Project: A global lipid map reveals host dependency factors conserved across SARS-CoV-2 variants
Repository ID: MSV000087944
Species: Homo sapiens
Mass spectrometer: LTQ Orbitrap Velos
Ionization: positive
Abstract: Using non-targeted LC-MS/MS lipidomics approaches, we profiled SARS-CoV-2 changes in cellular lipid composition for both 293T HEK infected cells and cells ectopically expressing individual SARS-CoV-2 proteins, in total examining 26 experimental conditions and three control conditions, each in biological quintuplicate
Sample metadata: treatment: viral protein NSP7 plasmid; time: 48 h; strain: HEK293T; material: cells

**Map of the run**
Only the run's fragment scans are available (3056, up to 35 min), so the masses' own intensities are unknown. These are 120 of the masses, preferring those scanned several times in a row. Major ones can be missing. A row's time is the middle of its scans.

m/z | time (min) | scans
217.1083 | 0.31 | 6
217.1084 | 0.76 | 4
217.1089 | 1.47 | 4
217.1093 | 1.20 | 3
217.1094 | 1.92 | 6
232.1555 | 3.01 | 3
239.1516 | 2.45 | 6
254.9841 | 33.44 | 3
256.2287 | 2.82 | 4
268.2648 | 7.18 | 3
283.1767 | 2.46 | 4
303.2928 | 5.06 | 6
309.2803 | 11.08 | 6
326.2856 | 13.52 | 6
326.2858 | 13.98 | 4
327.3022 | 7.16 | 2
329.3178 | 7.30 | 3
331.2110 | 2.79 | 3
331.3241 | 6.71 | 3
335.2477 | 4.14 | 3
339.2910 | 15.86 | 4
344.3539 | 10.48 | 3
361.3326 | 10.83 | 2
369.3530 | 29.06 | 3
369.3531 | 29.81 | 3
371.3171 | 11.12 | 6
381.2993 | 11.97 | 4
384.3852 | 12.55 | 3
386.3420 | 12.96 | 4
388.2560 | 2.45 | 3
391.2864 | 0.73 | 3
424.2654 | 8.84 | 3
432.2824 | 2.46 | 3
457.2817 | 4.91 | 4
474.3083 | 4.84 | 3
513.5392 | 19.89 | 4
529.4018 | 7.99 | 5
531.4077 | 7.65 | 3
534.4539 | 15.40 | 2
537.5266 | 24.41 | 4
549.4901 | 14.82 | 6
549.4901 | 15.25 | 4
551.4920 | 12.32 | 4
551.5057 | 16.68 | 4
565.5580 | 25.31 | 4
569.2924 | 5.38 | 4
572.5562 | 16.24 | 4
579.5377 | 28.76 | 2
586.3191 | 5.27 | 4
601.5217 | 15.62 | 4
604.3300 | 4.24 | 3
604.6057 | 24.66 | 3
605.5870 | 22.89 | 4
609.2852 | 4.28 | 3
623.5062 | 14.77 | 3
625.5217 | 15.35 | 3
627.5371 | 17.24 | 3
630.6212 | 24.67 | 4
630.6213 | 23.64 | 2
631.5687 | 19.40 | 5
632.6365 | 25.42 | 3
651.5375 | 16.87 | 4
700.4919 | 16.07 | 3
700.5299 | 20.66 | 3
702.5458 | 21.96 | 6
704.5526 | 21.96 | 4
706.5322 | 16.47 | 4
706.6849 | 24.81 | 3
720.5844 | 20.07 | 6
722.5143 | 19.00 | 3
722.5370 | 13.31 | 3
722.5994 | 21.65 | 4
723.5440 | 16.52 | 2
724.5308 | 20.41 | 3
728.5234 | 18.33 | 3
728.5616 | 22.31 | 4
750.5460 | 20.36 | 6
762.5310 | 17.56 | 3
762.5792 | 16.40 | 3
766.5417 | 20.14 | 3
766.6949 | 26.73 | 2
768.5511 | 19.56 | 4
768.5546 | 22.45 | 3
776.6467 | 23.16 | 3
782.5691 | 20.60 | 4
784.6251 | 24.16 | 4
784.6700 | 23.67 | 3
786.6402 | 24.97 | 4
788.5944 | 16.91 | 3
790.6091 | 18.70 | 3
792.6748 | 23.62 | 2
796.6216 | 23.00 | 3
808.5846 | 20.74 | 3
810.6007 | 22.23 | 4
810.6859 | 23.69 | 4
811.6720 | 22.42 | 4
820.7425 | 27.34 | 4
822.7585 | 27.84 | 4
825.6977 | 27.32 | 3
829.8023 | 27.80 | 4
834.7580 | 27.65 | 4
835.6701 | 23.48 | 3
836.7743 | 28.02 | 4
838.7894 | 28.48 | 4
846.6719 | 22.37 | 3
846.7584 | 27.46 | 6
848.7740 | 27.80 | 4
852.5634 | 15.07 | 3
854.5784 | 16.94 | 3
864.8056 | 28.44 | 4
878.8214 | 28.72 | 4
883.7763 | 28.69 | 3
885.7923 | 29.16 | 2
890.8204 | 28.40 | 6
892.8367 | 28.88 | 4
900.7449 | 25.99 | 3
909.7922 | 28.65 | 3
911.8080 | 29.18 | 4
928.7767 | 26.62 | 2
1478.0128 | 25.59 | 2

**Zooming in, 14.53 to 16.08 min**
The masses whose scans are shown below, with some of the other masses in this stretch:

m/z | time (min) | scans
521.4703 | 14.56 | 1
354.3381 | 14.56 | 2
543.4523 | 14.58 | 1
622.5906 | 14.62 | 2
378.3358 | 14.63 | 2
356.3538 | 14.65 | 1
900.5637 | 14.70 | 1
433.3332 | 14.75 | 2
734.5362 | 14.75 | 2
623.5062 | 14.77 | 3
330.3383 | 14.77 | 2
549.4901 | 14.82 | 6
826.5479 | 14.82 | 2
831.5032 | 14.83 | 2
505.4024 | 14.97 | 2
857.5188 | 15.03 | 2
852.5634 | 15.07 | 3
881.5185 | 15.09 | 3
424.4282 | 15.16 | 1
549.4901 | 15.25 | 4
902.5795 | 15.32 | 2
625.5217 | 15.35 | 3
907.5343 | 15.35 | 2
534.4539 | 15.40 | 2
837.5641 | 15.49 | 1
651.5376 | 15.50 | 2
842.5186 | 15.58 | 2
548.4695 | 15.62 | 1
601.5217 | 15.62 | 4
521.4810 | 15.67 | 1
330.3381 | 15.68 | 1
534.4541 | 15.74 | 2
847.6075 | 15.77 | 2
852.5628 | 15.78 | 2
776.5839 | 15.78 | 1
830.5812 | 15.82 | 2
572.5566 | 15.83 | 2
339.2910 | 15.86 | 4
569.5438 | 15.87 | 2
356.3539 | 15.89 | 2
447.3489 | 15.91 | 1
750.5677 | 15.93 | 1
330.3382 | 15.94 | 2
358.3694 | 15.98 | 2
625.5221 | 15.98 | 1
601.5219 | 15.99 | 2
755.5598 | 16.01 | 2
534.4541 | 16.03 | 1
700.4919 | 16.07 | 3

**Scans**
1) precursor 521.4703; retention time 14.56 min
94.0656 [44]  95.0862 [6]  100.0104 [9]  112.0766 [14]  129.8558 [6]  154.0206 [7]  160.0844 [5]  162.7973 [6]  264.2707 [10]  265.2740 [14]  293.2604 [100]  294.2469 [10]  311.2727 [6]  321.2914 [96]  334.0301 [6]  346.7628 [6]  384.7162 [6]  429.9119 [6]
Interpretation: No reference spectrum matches. Formula candidates: C32H61N2O3+, score 0.74. The first would be C32H60N2O3 as [M+H]+. Under C32H61N2O3+: fragment formulas: 321.2914 C20H37N2O+, 293.2604 C18H33N2O+, 264.2707 C18H34N+, 112.0766 C6H10NO+, 95.0862 C7H11+, 94.0656 C6H8N+.

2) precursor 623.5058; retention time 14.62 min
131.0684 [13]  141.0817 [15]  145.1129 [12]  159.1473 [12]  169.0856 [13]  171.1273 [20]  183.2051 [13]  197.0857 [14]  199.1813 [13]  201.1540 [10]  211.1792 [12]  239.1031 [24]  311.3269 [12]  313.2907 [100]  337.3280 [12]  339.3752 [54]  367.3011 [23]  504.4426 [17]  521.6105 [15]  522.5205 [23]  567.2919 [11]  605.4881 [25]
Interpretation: Best ion formula, uncertain: C41H67O4+. Much of the strong signal is not assigned to this ion.

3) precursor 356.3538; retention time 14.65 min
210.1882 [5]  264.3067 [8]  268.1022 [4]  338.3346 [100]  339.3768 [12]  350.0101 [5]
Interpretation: Best ion formula, uncertain: C22H46NO2+. Much of the strong signal is not assigned to this ion.

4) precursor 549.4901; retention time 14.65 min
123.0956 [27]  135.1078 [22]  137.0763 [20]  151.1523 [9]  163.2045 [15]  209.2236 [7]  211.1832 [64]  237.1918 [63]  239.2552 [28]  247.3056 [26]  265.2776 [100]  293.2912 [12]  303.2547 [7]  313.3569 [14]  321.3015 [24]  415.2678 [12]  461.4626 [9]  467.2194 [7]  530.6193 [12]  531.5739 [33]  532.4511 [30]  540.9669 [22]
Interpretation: Composition C35H65O4+; not identified further. This scan alone may not settle the call. Much of the strong signal is not assigned to this ion.

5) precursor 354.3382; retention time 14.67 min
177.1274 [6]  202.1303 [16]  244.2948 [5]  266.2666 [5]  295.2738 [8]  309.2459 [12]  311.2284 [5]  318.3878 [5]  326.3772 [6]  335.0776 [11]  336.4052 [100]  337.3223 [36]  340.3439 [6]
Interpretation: Best ion formula, uncertain: C22H44NO2+. Much of the strong signal is not assigned to this ion.

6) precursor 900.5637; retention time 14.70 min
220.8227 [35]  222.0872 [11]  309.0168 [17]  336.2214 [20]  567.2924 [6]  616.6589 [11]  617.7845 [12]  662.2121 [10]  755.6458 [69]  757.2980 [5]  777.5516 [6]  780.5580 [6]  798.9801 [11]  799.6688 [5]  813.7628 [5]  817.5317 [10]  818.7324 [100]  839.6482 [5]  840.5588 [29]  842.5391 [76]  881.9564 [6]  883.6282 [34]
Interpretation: Best ion formula, uncertain: C47H83NO13P+. This scan alone may not settle the call. Much of the strong signal is not assigned to this ion.

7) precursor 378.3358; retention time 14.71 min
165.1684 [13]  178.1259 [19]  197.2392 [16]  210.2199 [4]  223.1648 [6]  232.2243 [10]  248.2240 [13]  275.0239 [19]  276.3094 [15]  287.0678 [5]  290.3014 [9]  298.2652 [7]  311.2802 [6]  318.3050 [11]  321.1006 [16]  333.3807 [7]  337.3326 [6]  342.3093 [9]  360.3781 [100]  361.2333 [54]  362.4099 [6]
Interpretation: Composition C22H45NNaO2+; not identified further. Another ion of the same compound would help confirm this. Much of the strong signal is not assigned to this ion.

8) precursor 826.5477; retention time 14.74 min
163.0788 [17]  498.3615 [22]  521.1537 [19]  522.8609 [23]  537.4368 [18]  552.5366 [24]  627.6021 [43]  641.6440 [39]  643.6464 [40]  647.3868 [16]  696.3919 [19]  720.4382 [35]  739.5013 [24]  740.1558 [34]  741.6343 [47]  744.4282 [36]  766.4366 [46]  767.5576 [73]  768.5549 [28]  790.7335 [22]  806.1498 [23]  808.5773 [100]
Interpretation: Best ion formula, uncertain: C41H81NO13P+. Another ion of the same compound would help confirm this. Much of the strong signal is not assigned to this ion.

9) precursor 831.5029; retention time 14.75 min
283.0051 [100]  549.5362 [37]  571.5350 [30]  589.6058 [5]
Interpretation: Best ion formula, uncertain: C41H77NaO13P+. This scan alone may not settle the call.

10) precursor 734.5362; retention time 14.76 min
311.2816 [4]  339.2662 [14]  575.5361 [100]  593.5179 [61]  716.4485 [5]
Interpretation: Best ion formula, uncertain: C39H77NO9P+. (p = 0.74).
Peaks: m/z 593.5179 C37H69O5+ (C2H8NO4P lost)

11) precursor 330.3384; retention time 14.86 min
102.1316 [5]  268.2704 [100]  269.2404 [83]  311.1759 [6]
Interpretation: Best ion formula, uncertain: C20H44NO2+. This scan alone may not settle the call. Much of the strong signal is not assigned to this ion.

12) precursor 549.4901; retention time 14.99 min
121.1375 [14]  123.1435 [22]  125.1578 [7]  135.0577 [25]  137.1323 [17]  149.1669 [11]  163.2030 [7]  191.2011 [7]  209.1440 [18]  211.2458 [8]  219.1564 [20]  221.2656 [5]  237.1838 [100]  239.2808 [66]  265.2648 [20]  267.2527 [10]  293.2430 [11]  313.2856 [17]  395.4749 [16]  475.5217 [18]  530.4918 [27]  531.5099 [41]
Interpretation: Composition C35H65O4+; not identified further. This scan alone may not settle the call. Much of the strong signal is not assigned to this ion.

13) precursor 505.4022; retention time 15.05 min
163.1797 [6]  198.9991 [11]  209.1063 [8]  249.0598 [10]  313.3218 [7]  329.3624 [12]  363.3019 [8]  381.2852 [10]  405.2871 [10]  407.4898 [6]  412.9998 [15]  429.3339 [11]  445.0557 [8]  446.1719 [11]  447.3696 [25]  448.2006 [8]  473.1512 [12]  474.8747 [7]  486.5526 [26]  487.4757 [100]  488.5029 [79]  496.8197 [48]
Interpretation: Best ion formula, uncertain: C30H53N2O4+. This scan alone may not settle the call. Much of the strong signal is not assigned to this ion.

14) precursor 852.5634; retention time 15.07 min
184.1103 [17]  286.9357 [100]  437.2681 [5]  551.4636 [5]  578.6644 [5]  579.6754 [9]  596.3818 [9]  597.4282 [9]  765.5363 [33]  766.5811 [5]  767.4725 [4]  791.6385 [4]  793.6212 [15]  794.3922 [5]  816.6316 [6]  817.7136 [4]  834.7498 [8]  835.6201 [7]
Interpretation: Best ion formula, uncertain: C48H79NNaO10+. Another ion of the same compound would help confirm this. Much of the strong signal is not assigned to this ion.

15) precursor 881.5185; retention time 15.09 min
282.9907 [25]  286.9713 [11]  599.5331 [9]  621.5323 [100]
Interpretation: Tentatively the lipid PI 36:4 (C45H79O13P, [M+Na]+). Another ion of the same compound would help confirm this. (p = 0.68).
Peaks: m/z 621.5323 C35H73O8+

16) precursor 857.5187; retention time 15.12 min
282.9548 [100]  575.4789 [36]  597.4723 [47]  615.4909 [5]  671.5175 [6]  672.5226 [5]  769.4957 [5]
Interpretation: Best ion formula, uncertain: C43H79NaO13P+. This scan alone may not settle the call.

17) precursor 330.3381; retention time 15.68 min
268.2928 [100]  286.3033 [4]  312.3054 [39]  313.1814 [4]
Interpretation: Composition C20H44NO2+; not identified further. Much of the strong signal is not assigned to this ion.

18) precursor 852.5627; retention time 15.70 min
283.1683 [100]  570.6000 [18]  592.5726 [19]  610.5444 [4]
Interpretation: Tentatively the lipid PI 34:2 (C43H79O13P, [M+NH4]+). This scan alone may not settle the call. (p = 0.66).
Peaks: m/z 610.5444 C37H72NO5+ | m/z 570.6000 C40H76N+ | m/z 283.1683 C12H28O5P+

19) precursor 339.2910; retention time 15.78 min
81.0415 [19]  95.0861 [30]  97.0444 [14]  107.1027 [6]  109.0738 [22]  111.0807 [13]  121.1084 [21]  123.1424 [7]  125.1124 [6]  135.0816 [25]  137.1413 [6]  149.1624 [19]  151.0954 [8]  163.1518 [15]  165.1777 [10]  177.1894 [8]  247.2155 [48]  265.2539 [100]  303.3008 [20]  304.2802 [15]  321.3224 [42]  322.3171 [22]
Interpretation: Ion C21H39O3+, likely [M+H]+ of C21H38O3; structure open. Much of the strong signal is not assigned to this ion.

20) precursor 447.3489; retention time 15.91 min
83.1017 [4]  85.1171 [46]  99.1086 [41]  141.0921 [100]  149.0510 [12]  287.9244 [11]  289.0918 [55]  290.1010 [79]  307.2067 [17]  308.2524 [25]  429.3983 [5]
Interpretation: Composition C28H47O4+; not identified further. Much of the strong signal is not assigned to this ion.

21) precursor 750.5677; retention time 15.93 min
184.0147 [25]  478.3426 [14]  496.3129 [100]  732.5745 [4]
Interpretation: Best ion formula, uncertain: C40H81NO9P+. This scan alone may not settle the call.

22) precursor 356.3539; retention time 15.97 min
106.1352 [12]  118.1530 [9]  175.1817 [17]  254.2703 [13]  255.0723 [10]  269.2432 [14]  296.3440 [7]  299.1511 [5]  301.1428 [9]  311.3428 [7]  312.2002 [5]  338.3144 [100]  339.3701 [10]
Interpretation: Composition C22H46NO2+; not identified further. Much of the strong signal is not assigned to this ion.

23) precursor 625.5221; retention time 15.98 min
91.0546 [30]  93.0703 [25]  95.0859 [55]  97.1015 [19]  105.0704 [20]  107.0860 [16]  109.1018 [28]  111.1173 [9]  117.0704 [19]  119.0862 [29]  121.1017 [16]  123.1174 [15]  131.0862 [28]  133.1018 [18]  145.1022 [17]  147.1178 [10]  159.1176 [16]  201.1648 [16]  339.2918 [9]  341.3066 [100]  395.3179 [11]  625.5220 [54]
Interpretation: Best ion formula, uncertain: C41H69O4+.
Peaks: m/z 625.5220 C41H69O4+ precursor | m/z 395.3179 C24H43O4+ | m/z 341.3066 C21H41O3+ | m/z 339.2918 C21H39O3+ | m/z 201.1648 C15H21+ | m/z 159.1176 C12H15+ | m/z 147.1178 C11H15+ | m/z 145.1022 C11H13+ | m/z 133.1018 C10H13+ | m/z 131.0862 C10H11+ | m/z 123.1174 C9H15+ | m/z 121.1017 C9H13+ | m/z 119.0862 C9H11+ | m/z 117.0704 C9H9+ | m/z 111.1173 C8H15+ | m/z 109.1018 C8H13+ | m/z 107.0860 C8H11+ | m/z 105.0704 C8H9+ | m/z 97.1015 C7H13+ | m/z 95.0859 C7H11+ | m/z 93.0703 C7H9+ | m/z 91.0546 C7H7+

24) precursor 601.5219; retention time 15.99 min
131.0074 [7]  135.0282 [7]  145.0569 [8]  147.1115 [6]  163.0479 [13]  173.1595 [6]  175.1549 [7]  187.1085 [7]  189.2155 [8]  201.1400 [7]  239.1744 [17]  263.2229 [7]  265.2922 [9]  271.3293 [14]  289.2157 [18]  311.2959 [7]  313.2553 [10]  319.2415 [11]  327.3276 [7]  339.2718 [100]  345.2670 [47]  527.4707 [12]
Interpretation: Best ion formula, uncertain: C39H69O4+. This scan alone may not settle the call. Much of the strong signal is not assigned to this ion.

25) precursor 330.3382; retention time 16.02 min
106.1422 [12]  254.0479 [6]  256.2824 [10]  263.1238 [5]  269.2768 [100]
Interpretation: Composition C20H44NO2+; not identified further. Much of the strong signal is not assigned to this ion.

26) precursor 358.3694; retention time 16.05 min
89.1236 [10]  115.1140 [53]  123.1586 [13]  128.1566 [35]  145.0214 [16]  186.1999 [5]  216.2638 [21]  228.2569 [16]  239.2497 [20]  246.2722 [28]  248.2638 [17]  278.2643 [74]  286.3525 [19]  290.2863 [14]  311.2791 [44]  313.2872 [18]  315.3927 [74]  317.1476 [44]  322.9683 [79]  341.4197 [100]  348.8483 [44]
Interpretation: Best ion formula, uncertain: C22H48NO2+. Much of the strong signal is not assigned to this ion.

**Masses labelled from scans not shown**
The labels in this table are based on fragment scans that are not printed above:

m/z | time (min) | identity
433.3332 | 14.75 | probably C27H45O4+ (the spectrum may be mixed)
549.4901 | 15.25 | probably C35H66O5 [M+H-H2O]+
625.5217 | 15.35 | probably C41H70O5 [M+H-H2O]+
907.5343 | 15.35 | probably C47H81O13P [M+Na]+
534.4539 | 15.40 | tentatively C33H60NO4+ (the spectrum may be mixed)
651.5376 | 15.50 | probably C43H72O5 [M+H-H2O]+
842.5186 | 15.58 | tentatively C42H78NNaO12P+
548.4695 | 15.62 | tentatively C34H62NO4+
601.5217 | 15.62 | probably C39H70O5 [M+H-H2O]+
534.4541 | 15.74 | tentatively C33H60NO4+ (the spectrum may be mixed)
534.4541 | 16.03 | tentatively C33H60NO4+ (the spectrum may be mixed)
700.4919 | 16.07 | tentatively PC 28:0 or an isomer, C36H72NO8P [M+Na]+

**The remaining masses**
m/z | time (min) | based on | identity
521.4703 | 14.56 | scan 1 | unassigned
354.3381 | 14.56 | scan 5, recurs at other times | tentatively C22H44NO2+ (the spectrum may be mixed) (perhaps background, or a peak's tail)
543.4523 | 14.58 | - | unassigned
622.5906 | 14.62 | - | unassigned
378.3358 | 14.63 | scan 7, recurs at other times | probably C22H45NNaO2+ (the spectrum may be mixed) (perhaps background, or a peak's tail)
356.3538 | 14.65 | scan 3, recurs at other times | tentatively C22H46NO2+ (the spectrum may be mixed) (perhaps background, or a peak's tail)
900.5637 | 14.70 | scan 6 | tentatively C47H83NO13P+ (the spectrum may be mixed)
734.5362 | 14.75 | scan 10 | tentatively C39H77NO9P+
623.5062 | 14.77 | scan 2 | tentatively C41H67O4+ (the spectrum may be mixed)
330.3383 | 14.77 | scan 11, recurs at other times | tentatively C20H44NO2+ (the spectrum may be mixed) (perhaps background, or a peak's tail)
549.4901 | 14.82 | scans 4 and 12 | probably C35H65O4+ (the spectrum may be mixed)
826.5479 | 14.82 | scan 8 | tentatively C41H81NO13P+ (the spectrum may be mixed)
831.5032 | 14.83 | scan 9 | tentatively C41H77NaO13P+
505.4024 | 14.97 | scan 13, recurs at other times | tentatively C30H53N2O4+ (the spectrum may be mixed) (perhaps background, or a peak's tail)
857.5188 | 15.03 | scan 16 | tentatively C43H79NaO13P+
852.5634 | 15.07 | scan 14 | tentatively C48H79NNaO10+ (the spectrum may be mixed)
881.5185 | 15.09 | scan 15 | tentatively PI 36:4, C45H79O13P [M+Na]+
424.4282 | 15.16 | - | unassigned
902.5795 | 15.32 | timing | probably [M+NH4]+ of the molecule that gives 907.5343 (C47H81O13P)
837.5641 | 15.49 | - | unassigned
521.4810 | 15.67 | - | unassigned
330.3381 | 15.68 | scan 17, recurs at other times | probably C20H44NO2+ (the spectrum may be mixed) (perhaps background, or a peak's tail)
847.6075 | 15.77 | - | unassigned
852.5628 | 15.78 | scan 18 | tentatively PI 34:2, C43H79O13P [M+NH4]+
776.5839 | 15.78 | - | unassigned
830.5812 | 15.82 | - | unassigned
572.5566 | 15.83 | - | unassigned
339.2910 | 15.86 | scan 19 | probably C21H38O3 [M+H]+ (the spectrum may be mixed)
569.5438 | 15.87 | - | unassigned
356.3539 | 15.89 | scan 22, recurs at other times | probably C22H46NO2+ (the spectrum may be mixed) (perhaps background, or a peak's tail)
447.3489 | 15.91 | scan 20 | probably C28H47O4+ (the spectrum may be mixed)
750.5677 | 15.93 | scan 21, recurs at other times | tentatively C40H81NO9P+ (perhaps background, or a peak's tail)
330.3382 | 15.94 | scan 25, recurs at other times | probably C20H44NO2+ (the spectrum may be mixed) (perhaps background, or a peak's tail)
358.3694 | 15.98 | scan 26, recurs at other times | tentatively C22H48NO2+ (the spectrum may be mixed) (perhaps background, or a peak's tail)
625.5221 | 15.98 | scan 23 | tentatively C41H69O4+
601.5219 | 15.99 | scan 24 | tentatively C39H69O4+ (the spectrum may be mixed)
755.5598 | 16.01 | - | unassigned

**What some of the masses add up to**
- At 15.35 min, 2 masses probably come from one molecule, C47H81O13P: 907.5343 [M+Na]+ and 902.5795 [M+NH4]+.